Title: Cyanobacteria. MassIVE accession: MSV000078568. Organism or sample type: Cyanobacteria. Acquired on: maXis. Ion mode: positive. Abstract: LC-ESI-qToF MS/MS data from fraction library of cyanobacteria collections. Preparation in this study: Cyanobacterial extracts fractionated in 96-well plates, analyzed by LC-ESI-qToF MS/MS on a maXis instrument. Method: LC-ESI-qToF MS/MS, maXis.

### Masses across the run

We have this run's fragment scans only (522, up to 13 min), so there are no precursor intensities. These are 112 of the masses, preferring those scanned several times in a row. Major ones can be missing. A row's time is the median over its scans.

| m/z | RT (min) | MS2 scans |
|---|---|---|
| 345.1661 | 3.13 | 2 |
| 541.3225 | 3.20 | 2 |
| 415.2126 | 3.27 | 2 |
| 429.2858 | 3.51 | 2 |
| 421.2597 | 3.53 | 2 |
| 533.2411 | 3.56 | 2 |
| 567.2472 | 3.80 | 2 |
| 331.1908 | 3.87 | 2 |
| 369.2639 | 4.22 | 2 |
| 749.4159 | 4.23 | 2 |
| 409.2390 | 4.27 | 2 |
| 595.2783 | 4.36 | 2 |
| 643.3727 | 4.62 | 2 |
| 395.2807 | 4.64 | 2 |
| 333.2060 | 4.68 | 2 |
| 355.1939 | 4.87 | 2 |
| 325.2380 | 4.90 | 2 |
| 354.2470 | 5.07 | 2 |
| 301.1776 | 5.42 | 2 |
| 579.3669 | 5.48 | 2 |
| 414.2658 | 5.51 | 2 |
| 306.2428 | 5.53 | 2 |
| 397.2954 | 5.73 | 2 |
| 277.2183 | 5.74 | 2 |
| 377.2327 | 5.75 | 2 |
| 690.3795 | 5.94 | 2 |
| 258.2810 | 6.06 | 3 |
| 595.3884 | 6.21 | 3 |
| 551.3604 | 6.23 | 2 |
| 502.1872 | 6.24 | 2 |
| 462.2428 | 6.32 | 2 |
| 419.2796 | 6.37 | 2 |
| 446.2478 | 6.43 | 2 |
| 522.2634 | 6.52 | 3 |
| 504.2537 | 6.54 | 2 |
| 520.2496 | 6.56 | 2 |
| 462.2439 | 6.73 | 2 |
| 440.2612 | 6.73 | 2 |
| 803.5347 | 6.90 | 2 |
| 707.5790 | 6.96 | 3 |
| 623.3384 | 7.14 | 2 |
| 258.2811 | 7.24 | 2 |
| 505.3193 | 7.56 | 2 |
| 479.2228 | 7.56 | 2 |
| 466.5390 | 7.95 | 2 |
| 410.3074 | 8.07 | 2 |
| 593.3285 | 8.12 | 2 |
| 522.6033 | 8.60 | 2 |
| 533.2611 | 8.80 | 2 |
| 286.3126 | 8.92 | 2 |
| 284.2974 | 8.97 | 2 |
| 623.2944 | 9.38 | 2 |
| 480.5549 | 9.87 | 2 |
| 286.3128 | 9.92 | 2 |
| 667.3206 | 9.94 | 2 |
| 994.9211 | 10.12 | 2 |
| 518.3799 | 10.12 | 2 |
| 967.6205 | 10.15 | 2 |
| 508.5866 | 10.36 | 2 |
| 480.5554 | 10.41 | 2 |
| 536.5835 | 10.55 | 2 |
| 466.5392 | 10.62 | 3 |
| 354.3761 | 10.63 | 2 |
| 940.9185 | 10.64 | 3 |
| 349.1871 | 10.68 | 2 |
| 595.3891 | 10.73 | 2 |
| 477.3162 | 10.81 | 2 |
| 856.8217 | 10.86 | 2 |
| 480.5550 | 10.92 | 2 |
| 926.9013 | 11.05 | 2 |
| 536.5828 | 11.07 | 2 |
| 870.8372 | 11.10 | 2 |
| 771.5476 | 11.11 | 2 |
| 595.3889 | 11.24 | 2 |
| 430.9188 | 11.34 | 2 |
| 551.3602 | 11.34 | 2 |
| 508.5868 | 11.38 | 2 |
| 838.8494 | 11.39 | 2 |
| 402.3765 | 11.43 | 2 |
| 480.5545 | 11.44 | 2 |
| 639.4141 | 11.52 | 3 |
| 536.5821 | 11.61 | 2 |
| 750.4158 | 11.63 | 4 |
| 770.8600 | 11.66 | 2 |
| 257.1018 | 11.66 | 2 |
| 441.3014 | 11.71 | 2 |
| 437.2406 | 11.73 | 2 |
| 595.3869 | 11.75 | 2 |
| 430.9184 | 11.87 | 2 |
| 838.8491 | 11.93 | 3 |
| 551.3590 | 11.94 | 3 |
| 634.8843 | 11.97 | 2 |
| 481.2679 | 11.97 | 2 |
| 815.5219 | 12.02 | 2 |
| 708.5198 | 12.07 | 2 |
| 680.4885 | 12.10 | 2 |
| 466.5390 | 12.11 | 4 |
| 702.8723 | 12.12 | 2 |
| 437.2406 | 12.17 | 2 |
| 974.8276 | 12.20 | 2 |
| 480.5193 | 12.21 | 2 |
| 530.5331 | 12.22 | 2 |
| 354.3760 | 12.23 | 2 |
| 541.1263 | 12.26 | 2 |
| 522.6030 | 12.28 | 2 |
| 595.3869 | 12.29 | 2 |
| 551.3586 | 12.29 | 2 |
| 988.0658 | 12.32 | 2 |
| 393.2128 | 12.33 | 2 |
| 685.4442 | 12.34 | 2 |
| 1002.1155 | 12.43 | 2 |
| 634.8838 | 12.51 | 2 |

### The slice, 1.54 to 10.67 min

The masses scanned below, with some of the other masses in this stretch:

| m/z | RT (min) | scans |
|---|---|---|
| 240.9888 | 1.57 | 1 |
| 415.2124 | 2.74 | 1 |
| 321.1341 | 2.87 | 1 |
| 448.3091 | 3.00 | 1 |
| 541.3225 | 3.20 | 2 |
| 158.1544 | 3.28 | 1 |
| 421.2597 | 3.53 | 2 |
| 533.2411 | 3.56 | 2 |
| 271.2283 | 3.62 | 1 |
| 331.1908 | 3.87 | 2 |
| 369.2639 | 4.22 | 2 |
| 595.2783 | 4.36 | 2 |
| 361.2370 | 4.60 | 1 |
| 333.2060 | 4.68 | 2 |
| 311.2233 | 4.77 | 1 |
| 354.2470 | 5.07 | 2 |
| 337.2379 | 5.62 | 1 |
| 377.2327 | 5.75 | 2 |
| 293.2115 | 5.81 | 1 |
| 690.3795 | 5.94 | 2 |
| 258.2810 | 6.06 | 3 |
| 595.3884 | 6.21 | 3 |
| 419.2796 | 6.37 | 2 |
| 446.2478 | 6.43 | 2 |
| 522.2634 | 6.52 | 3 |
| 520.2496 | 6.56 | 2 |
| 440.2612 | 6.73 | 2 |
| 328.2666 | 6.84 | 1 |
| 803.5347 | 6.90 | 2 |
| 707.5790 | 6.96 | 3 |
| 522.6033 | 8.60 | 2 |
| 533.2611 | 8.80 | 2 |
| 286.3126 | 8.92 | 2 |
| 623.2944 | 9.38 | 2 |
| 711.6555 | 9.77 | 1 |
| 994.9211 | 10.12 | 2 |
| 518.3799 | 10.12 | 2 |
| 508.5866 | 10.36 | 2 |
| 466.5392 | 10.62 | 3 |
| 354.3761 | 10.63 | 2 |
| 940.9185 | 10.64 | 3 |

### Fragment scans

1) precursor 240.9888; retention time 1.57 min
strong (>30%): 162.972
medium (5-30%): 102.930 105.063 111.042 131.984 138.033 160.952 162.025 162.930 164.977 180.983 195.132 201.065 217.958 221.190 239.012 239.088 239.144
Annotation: Reads as inorganic or metal-containing ion. This scan alone may not settle the call.

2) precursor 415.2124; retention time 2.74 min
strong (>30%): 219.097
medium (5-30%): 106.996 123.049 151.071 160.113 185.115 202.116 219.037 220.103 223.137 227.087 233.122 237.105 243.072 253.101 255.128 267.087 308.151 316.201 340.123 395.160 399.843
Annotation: Composition C22H32NaO6+; not identified further. This scan alone may not settle the call.
Peak formulas, by exact mass: m/z 219.097 C11H16NaO3+ (C11H16O3 lost); m/z 106.996 C2H3O5+

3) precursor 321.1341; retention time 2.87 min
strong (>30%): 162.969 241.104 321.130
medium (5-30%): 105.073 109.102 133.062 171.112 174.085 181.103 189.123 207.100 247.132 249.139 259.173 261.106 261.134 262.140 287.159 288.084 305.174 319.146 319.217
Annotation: Ion formula probably C17H21O6+. This spectrum alone may not be enough to confirm it. Much of the strong signal is not assigned to this ion.

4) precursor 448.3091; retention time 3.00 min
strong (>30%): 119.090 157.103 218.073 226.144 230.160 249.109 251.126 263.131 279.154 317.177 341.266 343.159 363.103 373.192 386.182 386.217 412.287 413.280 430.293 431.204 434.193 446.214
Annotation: Ion formula probably C26H42NO5+. This scan alone may not settle the call.

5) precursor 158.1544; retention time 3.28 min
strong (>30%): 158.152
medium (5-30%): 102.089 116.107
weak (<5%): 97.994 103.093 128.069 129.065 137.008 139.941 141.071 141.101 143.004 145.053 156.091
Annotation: Ion formula probably C9H20NO+. This spectrum alone may not be enough to confirm it.

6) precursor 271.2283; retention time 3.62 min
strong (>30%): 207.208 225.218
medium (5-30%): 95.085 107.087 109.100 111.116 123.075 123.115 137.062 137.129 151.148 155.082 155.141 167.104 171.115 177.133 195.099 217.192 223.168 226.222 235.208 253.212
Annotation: Likely formula C16H30O3 ([M+H]+, ion C16H31O3+). Much of the strong signal is not assigned to this ion.

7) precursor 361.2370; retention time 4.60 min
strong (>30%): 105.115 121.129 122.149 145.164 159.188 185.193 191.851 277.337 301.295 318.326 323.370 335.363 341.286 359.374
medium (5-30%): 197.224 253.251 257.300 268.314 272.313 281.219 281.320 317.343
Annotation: Ion formula probably C22H33O4+. This scan alone may not settle the call.

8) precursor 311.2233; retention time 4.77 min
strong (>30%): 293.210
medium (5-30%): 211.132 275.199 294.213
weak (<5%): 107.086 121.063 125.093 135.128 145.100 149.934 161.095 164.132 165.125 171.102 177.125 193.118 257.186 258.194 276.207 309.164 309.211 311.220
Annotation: Likely formula C18H30O4 ([M+H]+, ion C18H31O4+).
Peak formulas, by exact mass: m/z 311.220 precursor; m/z 293.210 C18H29O3+ (H2O lost); m/z 275.199 C18H27O2+ (2 H2O lost); m/z 211.132 C12H19O3+ (C6H12O lost); m/z 177.125 C12H17O+ (C6H14O3 lost); m/z 171.102 C9H15O3+ (C9H16O lost)

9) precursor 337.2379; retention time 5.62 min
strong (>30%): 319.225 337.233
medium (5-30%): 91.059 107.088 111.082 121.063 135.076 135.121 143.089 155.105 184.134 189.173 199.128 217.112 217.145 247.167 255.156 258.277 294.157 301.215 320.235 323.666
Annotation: Ion formula probably C20H33O4+.

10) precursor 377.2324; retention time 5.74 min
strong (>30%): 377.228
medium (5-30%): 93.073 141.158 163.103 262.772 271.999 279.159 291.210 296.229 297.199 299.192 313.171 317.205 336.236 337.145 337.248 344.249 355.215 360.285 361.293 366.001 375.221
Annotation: Ion formula probably C22H33O5+.

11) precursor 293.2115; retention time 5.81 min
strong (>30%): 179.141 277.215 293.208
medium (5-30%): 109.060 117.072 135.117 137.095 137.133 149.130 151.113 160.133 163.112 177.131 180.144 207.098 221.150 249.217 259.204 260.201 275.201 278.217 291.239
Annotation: Composition C18H29O3+; not identified further.

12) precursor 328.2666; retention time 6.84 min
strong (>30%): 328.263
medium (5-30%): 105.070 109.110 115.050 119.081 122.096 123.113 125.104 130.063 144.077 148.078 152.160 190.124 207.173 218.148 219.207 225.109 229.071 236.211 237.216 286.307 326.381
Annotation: Ion formula probably C22H34NO+. This scan alone may not settle the call.

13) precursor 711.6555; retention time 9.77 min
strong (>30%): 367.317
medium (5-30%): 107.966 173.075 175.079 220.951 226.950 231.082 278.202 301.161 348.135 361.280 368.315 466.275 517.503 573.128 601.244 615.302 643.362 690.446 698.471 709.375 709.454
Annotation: Ion formula probably C42H88NaO6+. This scan alone may not settle the call.

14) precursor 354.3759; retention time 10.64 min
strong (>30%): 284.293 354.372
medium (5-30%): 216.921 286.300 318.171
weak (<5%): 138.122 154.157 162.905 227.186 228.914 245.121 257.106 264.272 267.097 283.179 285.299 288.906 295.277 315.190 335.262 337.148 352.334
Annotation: Ion formula probably C23H48NO+. This scan alone may not settle the call.

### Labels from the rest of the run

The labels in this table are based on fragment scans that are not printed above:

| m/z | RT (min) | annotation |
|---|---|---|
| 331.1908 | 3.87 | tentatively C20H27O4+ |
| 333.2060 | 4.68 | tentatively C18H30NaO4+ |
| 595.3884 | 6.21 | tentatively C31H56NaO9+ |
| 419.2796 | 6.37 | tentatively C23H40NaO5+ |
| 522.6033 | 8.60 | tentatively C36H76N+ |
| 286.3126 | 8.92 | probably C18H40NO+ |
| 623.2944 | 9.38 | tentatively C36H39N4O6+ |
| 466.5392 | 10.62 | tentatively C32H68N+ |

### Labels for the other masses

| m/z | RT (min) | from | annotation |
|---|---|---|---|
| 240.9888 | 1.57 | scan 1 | probably an inorganic or metal-containing ion |
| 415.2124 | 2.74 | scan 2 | probably C22H32NaO6+ |
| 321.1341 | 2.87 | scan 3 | tentatively C17H21O6+ (the spectrum may be mixed) |
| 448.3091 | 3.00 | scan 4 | tentatively C26H42NO5+ |
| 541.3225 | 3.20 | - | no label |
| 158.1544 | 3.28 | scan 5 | tentatively C9H20NO+ |
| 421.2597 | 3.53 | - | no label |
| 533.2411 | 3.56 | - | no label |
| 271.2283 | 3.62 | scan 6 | probably C16H30O3 [M+H]+ (the spectrum may be mixed) |
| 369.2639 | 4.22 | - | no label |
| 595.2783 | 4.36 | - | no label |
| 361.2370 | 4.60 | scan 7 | tentatively C22H33O4+ |
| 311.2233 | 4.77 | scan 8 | probably C18H30O4 [M+H]+ |
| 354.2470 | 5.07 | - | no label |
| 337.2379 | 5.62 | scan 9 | tentatively C20H33O4+ |
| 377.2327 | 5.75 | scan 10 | tentatively C22H33O5+ |
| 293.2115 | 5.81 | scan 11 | probably C18H29O3+ |
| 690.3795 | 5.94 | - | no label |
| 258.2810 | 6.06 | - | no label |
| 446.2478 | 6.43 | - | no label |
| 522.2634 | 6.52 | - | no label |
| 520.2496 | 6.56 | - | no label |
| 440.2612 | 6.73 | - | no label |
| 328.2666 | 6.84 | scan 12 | tentatively C22H34NO+ |
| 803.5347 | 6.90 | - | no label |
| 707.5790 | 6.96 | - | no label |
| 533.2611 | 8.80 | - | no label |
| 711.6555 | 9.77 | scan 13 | tentatively C42H88NaO6+ |
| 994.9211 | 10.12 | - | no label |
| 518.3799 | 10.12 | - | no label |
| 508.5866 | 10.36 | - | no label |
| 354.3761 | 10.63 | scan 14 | tentatively C23H48NO+ |
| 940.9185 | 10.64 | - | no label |